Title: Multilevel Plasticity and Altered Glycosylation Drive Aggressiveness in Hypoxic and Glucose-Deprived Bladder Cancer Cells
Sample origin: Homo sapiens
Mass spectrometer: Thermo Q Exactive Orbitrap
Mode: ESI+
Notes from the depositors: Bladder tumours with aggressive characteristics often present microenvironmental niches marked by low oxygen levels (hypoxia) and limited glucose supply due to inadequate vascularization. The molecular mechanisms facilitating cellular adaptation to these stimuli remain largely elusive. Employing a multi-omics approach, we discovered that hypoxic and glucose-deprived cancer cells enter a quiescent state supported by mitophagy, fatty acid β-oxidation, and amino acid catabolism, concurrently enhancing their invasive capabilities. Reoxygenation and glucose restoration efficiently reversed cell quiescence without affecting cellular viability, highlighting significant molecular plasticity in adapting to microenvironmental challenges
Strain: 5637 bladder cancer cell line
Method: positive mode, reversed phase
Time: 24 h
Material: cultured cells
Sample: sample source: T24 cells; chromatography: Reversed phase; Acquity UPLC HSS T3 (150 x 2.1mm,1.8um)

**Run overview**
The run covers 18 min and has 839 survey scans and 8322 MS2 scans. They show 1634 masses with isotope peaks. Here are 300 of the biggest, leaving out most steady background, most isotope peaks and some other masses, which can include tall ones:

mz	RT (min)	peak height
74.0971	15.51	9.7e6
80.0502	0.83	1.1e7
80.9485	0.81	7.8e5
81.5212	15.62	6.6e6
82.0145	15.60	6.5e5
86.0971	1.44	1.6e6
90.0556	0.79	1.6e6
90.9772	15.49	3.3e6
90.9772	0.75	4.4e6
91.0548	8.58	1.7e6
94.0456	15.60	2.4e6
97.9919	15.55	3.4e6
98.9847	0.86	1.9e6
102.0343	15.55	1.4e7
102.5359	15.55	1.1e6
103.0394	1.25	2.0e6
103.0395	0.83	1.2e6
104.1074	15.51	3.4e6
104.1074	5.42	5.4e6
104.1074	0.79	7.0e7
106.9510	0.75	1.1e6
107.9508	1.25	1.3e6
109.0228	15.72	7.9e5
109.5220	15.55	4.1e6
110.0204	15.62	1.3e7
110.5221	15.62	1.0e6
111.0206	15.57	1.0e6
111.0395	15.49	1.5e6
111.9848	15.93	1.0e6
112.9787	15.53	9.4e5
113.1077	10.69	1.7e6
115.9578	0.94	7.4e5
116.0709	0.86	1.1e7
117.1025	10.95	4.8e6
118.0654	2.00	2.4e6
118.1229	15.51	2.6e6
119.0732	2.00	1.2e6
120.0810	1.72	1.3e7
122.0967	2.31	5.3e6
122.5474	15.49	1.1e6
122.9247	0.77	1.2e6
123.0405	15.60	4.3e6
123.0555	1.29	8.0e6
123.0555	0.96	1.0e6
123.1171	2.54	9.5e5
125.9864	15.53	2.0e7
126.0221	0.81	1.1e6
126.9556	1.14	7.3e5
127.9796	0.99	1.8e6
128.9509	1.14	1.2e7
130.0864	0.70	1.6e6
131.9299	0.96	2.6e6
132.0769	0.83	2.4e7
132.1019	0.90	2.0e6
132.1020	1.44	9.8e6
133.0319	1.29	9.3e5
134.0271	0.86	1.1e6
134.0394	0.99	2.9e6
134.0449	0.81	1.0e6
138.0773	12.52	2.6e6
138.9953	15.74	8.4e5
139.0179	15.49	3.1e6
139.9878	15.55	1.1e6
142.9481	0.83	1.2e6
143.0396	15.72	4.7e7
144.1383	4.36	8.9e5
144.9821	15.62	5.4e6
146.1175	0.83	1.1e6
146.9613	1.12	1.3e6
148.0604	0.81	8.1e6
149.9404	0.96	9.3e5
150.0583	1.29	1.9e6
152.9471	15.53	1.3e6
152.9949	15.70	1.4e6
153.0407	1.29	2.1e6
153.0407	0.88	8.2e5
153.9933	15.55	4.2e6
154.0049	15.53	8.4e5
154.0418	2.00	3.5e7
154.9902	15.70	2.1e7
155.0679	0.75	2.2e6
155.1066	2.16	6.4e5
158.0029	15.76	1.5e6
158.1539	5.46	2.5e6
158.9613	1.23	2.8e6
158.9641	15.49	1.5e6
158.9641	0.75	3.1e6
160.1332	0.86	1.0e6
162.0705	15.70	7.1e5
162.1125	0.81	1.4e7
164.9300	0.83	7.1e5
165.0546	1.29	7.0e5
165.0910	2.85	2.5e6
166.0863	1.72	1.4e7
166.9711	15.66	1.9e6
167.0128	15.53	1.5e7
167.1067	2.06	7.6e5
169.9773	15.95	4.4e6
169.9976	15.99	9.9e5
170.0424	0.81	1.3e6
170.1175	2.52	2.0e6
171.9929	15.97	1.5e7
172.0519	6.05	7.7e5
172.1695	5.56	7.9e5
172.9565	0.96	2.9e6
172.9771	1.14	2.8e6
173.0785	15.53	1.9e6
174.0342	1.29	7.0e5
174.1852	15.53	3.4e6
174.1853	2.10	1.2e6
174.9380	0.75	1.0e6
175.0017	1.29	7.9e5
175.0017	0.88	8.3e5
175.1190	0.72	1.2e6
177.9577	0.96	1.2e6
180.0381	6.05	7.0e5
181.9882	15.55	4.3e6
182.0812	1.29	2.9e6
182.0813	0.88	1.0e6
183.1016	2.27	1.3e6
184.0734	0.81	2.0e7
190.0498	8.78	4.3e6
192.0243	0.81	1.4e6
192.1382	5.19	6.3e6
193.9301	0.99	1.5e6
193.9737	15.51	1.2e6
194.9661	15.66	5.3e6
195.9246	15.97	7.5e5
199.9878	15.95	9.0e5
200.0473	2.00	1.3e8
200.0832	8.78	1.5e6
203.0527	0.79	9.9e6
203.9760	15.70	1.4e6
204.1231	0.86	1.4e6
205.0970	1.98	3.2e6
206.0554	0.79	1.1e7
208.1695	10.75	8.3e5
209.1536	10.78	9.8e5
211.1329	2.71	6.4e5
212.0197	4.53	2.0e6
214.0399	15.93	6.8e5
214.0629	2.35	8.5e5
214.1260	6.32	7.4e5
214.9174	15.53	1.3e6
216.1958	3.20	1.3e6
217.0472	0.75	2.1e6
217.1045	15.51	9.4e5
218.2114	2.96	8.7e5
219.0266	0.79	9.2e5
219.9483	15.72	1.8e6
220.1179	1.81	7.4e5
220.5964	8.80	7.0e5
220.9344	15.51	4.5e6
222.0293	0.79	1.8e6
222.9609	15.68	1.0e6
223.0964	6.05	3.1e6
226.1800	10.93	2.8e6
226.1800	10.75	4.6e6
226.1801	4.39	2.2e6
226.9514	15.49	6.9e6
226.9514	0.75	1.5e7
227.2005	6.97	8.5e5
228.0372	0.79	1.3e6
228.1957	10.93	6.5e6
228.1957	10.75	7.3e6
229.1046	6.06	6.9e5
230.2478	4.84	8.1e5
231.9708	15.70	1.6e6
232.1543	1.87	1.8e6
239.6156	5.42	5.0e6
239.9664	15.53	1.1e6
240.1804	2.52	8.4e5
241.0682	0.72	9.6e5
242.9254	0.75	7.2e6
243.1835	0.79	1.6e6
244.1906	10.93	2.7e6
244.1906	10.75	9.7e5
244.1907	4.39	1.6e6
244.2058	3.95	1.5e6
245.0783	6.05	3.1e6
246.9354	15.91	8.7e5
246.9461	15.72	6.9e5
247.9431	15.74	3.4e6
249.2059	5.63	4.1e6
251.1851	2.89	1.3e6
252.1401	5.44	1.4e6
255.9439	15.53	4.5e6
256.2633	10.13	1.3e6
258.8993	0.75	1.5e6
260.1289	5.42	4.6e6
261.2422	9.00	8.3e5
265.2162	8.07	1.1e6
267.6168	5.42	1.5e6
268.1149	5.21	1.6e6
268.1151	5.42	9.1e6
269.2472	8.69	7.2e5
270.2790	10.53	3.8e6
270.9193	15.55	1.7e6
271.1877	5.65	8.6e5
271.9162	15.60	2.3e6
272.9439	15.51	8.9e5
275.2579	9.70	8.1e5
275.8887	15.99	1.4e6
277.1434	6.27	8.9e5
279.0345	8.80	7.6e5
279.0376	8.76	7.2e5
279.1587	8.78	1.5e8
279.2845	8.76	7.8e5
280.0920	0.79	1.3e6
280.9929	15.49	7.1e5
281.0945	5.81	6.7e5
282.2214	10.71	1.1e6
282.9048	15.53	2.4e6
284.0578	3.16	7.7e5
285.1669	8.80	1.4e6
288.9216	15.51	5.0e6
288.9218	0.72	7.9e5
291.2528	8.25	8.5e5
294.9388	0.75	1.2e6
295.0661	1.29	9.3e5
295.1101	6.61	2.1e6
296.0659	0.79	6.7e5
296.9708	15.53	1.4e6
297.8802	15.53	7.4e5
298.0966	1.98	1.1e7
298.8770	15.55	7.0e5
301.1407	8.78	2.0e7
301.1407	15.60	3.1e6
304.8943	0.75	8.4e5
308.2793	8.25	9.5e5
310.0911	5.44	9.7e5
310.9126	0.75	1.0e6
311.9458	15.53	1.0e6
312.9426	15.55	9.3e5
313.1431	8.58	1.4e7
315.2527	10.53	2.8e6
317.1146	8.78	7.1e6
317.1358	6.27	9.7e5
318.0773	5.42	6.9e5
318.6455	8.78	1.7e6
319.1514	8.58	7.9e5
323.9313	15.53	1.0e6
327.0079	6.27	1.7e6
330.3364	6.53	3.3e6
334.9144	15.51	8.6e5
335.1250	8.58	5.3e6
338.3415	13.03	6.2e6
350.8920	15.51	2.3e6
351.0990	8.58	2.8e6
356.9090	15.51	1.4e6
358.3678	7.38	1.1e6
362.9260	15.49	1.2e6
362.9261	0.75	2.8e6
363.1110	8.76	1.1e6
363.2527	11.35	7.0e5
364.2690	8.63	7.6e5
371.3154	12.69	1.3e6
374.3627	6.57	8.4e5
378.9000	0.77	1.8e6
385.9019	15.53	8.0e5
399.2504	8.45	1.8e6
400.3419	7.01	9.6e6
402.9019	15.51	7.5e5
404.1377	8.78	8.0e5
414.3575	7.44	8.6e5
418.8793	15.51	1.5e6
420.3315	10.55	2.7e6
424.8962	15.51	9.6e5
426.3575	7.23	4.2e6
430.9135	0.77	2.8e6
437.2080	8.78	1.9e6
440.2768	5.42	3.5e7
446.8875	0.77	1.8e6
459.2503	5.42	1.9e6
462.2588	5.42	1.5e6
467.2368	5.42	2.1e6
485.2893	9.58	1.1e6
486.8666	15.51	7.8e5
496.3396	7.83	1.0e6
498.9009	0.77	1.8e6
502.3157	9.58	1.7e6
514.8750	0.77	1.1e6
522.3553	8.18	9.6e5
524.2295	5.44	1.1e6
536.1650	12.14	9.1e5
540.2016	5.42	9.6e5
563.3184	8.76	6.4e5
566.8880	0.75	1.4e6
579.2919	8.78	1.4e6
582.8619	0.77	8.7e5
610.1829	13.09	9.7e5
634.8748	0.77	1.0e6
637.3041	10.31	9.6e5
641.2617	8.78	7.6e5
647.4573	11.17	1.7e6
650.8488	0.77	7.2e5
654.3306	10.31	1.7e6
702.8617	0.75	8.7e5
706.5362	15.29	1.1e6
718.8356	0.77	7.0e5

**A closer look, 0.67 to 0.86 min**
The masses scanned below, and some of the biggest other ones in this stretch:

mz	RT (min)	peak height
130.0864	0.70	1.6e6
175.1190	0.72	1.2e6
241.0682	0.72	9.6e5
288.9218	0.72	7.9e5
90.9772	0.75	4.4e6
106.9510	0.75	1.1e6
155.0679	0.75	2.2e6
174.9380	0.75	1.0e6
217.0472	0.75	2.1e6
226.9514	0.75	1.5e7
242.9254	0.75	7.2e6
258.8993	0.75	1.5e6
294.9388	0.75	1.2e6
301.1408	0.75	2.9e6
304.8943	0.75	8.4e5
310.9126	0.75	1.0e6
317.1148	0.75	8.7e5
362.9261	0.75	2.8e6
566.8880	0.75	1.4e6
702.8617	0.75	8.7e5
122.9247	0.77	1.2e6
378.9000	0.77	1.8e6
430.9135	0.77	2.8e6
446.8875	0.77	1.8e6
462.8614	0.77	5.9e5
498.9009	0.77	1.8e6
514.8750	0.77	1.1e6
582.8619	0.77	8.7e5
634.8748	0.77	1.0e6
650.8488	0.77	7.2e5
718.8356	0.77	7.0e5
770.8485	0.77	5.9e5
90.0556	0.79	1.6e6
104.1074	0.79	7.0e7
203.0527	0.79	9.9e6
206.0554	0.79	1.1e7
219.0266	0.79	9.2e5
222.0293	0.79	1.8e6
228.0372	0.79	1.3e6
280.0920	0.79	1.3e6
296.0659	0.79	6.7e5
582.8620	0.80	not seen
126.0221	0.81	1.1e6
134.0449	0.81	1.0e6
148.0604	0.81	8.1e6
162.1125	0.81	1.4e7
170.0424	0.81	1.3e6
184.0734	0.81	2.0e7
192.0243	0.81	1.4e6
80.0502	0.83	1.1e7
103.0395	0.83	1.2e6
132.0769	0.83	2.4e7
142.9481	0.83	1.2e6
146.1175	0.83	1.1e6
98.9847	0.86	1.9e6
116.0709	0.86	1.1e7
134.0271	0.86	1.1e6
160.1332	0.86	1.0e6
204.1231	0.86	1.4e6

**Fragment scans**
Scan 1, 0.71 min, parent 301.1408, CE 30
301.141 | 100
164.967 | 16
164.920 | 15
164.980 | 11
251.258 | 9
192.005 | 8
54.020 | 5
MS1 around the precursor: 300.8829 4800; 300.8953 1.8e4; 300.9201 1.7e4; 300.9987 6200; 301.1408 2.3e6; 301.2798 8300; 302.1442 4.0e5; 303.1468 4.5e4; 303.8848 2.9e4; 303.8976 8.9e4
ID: Ion formula C16H22NaO4+; adduct and structure open. This ion alone may not settle the call.

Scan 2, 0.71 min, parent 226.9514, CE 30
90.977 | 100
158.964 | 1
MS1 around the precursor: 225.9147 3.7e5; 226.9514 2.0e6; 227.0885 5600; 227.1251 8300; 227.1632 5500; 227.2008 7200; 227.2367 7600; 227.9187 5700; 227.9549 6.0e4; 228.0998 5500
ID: Likely salt cluster ion. Estimated probability 0.97.

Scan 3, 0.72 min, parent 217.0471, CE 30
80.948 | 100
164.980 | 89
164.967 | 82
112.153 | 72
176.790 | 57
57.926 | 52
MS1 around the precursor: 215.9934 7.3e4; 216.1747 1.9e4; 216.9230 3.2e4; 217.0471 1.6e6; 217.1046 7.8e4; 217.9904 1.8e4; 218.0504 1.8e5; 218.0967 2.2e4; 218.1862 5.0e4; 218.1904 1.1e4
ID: Likely inorganic or metal-containing ion. Estimated probability 0.65.

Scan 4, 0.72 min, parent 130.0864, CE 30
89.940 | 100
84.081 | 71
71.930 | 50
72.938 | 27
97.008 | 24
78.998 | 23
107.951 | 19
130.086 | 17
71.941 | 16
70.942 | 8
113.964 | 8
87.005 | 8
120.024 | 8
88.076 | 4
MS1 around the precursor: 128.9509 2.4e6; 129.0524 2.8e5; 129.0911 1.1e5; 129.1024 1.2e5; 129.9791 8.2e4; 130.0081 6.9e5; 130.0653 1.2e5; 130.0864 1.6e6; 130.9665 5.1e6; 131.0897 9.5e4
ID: Likely formula C6H11NO2 ([M+H]+, ion C6H12NO2+). Much of the strong signal is not assigned to this ion.

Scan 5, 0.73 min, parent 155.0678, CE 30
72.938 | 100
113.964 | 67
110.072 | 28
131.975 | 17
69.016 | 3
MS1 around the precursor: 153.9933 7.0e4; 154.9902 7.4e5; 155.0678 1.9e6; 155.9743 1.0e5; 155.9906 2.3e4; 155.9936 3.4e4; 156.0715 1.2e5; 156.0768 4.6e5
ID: Ion formula C6H12NaO3+; adduct and structure open. This ion alone may not settle the call. Much of the strong signal is not assigned to this ion.

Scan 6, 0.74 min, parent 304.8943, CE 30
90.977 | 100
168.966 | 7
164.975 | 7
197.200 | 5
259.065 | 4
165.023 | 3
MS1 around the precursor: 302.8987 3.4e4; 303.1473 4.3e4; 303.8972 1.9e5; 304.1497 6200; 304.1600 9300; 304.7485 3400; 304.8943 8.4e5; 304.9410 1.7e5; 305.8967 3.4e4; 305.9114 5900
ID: Likely inorganic or metal-containing ion. Estimated probability 0.65.

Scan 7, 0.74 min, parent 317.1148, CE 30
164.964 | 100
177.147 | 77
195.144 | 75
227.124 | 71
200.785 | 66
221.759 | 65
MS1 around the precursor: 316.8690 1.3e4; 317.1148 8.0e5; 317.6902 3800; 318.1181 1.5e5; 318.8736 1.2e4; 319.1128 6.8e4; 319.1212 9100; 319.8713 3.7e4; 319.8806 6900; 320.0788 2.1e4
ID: Ion formula C16H22KO4+; adduct and structure open. This ion alone may not settle the call. Much of the strong signal is not assigned to this ion.

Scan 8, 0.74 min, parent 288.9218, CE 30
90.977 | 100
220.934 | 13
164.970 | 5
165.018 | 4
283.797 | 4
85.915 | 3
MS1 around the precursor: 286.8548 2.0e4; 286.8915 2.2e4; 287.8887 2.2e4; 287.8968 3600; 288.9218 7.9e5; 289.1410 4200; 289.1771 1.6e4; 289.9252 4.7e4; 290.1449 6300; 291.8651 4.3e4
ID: Likely inorganic or metal-containing ion. Estimated probability 0.65.

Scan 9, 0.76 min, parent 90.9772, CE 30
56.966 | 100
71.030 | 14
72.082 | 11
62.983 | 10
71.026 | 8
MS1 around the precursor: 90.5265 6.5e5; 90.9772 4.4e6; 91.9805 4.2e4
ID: Likely salt cluster ion. Estimated probability 0.80.

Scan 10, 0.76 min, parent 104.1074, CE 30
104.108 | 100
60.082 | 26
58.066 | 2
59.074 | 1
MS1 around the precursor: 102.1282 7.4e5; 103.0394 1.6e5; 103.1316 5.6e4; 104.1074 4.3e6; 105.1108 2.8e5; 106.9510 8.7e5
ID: [M]+ of C5H14NO; a weak lead is Choline, C[N+](C)(C)CCO or something close to it. Estimated probability 0.62. Class: Organonitrogen compounds.
Possible structures for C5H14NO [M]+ (probability): 0.47 Choline, C[N+](C)(C)CCO; 0.53 none of these
Peak formulas, by exact mass: 104.108 = C5H14NO+ (precursor); 60.082 = C3H10N+ loss of C2H4O; 58.066 = C3H8N+ loss of C2H6O

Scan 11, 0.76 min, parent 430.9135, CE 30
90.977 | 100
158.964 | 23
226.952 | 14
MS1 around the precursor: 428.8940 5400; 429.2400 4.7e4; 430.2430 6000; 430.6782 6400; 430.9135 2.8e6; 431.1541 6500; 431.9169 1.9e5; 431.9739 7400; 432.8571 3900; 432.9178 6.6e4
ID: Likely salt cluster ion. Estimated probability 0.84.

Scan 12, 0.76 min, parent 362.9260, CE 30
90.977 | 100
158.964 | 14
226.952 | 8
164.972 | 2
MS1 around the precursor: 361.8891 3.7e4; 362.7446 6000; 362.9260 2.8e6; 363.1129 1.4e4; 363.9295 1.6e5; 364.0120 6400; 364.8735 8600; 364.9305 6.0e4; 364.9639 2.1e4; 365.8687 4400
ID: Likely salt cluster ion. Estimated probability 0.80.

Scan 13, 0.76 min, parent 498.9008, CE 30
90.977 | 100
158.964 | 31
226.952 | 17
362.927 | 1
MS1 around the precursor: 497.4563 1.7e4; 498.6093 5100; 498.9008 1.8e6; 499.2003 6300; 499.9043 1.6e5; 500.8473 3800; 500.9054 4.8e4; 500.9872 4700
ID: Likely salt cluster ion. Estimated probability 0.96.

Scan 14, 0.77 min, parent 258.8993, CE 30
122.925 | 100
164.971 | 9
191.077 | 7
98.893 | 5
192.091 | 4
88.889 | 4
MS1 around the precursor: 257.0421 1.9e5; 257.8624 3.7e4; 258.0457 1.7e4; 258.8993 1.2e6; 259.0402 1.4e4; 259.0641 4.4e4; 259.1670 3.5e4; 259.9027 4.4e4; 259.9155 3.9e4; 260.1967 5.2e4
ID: Likely inorganic or metal-containing ion. Estimated probability 0.65.

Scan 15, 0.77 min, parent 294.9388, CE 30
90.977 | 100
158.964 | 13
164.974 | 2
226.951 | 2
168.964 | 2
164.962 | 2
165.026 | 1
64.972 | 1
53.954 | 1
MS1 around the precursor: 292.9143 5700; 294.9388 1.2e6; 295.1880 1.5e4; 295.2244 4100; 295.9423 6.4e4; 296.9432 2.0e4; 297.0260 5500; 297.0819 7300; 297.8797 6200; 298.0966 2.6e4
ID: Likely salt cluster ion. Estimated probability 0.80.

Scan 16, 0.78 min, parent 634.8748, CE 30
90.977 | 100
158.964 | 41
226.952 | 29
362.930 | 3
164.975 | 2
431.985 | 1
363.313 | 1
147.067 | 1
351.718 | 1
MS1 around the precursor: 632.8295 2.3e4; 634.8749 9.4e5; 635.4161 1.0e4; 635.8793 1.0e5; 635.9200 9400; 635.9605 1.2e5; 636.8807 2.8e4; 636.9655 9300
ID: Likely salt cluster ion. Estimated probability 0.80.

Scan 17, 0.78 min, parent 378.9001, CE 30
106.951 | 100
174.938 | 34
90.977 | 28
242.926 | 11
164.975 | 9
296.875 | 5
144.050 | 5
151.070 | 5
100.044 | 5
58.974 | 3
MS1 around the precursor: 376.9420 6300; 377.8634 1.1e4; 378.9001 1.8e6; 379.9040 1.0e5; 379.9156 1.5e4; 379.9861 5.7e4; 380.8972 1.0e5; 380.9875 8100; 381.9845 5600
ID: Likely inorganic or metal-containing ion. Estimated probability 0.80.

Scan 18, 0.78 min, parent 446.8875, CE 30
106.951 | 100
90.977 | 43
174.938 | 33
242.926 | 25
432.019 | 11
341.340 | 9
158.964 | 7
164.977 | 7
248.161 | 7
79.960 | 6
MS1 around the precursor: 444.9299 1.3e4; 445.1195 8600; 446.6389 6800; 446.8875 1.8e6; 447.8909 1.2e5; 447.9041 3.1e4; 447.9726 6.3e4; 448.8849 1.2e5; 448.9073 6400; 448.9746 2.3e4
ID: Likely inorganic or metal-containing ion. Estimated probability 0.80.

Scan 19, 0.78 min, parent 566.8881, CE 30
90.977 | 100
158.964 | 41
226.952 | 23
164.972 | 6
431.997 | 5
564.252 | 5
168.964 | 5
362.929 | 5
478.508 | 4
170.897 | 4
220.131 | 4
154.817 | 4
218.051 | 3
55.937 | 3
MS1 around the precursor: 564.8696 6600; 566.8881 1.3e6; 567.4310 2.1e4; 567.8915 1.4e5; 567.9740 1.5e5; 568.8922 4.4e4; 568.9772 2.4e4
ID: Likely salt cluster ion. Estimated probability 0.80.

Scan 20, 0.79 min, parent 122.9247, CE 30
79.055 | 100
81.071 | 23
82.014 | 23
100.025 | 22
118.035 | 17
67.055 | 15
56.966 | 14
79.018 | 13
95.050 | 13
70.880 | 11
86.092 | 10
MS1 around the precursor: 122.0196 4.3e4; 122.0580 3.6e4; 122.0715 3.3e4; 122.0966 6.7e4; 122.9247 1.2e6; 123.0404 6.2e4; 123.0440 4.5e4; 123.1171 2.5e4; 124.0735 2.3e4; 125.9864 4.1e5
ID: No formula scored well. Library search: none.

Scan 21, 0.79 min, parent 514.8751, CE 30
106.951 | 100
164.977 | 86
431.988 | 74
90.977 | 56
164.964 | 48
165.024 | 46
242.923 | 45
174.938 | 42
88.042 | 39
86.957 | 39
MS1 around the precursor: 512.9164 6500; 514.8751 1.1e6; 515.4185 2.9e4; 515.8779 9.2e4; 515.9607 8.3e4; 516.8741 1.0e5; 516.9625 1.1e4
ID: Likely inorganic or metal-containing ion. Estimated probability 0.65.

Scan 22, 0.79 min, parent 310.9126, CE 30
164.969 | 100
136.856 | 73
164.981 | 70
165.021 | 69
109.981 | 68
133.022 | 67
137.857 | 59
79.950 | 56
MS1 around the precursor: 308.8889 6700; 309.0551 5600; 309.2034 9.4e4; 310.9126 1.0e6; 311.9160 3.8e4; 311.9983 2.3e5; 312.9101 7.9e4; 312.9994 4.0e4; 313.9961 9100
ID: Likely inorganic or metal-containing ion. Estimated probability 0.65.

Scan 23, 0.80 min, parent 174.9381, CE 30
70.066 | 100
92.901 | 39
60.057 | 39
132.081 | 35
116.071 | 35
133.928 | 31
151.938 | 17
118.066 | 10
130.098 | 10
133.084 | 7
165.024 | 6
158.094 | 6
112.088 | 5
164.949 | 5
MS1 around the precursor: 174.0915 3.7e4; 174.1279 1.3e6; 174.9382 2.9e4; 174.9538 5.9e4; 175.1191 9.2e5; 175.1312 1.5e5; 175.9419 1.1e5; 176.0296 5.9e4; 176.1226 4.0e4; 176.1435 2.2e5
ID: No formula scored well. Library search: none. The spectrum may be mixed.

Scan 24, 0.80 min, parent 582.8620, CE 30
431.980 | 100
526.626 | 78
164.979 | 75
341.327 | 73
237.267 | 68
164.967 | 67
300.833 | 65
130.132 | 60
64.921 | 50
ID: Likely inorganic or metal-containing ion. Estimated probability 0.65.

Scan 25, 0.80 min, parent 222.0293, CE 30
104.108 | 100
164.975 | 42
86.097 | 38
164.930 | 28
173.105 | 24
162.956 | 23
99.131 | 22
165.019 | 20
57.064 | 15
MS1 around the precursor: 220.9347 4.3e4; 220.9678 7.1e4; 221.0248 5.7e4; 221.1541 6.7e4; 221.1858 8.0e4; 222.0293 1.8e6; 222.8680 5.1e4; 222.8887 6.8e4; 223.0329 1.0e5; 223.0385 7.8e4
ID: [M+K]+ of C5H14NO4P; best candidate, uncertain: Phosphocholine, C[N+](C)(C)CCOP(=O)([O-])O. Estimated probability 0.56.
Possible structures for C5H14NO4P [M+K]+ (probability): 0.56 Phosphocholine, C[N+](C)(C)CCOP(=O)([O-])O; 0.44 none of these
Peak formulas, by exact mass: 162.956 = C2H5KO4P+ loss of C3H9N; 104.108 = C5H14NO+; 86.097 = C5H12N+

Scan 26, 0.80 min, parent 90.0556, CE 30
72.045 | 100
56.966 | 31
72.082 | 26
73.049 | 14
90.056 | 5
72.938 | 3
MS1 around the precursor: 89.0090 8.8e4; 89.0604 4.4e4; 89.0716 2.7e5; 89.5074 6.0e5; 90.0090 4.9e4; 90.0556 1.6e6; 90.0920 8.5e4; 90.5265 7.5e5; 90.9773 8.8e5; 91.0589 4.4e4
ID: Likely formula C3H7NO2 ([M+H]+, ion C3H8NO2+). Estimated probability 0.85.
Possible structures for C3H7NO2 [M+H]+ (probability): 0.23 Alanine, CC(N)C(=O)O; 0.04 1-amino-1-hydroxypropan-2-one, CC(=O)C(N)O; 0.73 none of these
Peak formulas, by exact mass: 90.056 = C3H8NO2+ (precursor); 72.045 = C3H6NO+ loss of H2O

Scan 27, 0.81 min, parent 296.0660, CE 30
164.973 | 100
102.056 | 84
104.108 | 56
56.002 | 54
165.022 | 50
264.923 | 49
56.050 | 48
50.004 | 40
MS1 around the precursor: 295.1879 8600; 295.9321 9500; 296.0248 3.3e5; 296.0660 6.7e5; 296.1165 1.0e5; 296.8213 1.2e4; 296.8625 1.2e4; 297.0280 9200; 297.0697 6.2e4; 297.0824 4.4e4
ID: [M+K]+ of C8H20NO6P; best candidate, uncertain: Glycero-3-phosphocholine, C[N+](C)(C)CCOP(=O)([O-])OCC(O)CO. Estimated probability 0.56.
Peak formulas, by exact mass: 164.973 = C2H7KO4P+; 104.108 = C5H14NO+; 102.056 = C4H8NO2+; 56.050 = C3H6N+

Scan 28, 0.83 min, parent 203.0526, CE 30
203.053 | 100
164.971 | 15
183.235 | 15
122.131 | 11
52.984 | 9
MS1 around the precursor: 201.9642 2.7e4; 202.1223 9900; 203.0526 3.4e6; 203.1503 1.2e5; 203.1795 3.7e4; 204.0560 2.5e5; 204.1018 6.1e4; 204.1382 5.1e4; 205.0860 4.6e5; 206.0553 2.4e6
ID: Best ion formula, uncertain: C6H12NaO6+. A better scan would help confirm this.

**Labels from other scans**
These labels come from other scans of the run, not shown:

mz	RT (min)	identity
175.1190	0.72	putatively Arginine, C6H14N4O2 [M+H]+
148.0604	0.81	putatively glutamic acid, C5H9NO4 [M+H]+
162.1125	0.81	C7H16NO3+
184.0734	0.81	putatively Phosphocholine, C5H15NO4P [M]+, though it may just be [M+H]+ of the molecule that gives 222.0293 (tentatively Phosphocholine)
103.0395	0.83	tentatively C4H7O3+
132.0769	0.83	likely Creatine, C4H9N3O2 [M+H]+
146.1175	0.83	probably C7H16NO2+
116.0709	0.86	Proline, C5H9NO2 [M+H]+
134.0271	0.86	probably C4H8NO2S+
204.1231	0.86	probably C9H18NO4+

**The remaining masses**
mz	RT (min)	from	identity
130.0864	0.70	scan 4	probably C6H11NO2 [M+H]+ (the spectrum may be mixed)
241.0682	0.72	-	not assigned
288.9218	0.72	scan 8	probably an inorganic or metal-containing ion
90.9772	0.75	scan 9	probably a salt cluster ion
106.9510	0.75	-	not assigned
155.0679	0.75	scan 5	probably C6H12NaO3+ (the spectrum may be mixed)
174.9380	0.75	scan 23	not assigned
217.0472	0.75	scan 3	probably an inorganic or metal-containing ion
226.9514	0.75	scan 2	probably a salt cluster ion
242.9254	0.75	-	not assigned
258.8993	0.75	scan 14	probably an inorganic or metal-containing ion
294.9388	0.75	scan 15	probably a salt cluster ion
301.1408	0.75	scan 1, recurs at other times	probably C16H22NaO4+ (perhaps background, or a peak's tail)
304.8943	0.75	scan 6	probably an inorganic or metal-containing ion
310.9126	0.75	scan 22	probably an inorganic or metal-containing ion
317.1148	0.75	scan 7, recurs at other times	probably C16H22KO4+ (the spectrum may be mixed) (perhaps background, or a peak's tail)
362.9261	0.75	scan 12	probably a salt cluster ion
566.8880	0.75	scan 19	probably a salt cluster ion
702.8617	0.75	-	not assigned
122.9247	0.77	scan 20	not assigned
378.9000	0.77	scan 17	probably an inorganic or metal-containing ion
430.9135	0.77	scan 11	probably a salt cluster ion
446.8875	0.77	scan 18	probably an inorganic or metal-containing ion
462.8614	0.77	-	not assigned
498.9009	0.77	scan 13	probably a salt cluster ion
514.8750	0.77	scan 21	probably an inorganic or metal-containing ion
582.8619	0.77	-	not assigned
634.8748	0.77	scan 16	probably a salt cluster ion
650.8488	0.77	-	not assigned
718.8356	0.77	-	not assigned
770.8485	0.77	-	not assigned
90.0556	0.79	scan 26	probably C3H7NO2 [M+H]+
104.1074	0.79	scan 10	tentatively Choline or an isomer, C5H14NO [M]+
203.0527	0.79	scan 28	tentatively C6H12NaO6+
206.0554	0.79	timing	probably [M+Na]+ of the molecule that gives 222.0293 (tentatively Phosphocholine)
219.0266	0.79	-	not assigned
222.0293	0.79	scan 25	tentatively Phosphocholine, C5H14NO4P [M+K]+
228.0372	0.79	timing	probably [M+2Na-H]+ of the molecule that gives 222.0293 (tentatively Phosphocholine)
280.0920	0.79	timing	probably [M+Na]+ of the molecule that gives 296.0659 (tentatively Glycero-3-phosphocholine)
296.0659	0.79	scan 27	tentatively Glycero-3-phosphocholine, C8H20NO6P [M+K]+
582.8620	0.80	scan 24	probably an inorganic or metal-containing ion (not in the survey scan, so doubtful)
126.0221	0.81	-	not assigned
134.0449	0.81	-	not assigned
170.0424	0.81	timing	probably [M+Na]+ of the molecule that gives 148.0604 (putatively glutamic acid)
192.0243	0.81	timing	probably [M+2Na-H]+ of the molecule that gives 148.0604 (putatively glutamic acid)
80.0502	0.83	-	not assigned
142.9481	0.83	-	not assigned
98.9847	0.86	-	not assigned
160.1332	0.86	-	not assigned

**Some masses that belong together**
- At 0.79 min, 3 masses probably come from one molecule, tentatively Phosphocholine (C5H14NO4P): 222.0293 [M+K]+, 206.0554 [M+Na]+ and 228.0372 [M+2Na-H]+.
- At 0.79 min, 2 masses probably come from one molecule, tentatively Glycero-3-phosphocholine (C8H20NO6P): 296.0659 [M+K]+ and 280.0920 [M+Na]+.
- At 0.81 min, 3 masses probably come from one molecule, putatively glutamic acid (C5H9NO4): 148.0604 [M+H]+, 170.0424 [M+Na]+ and 192.0243 [M+2Na-H]+.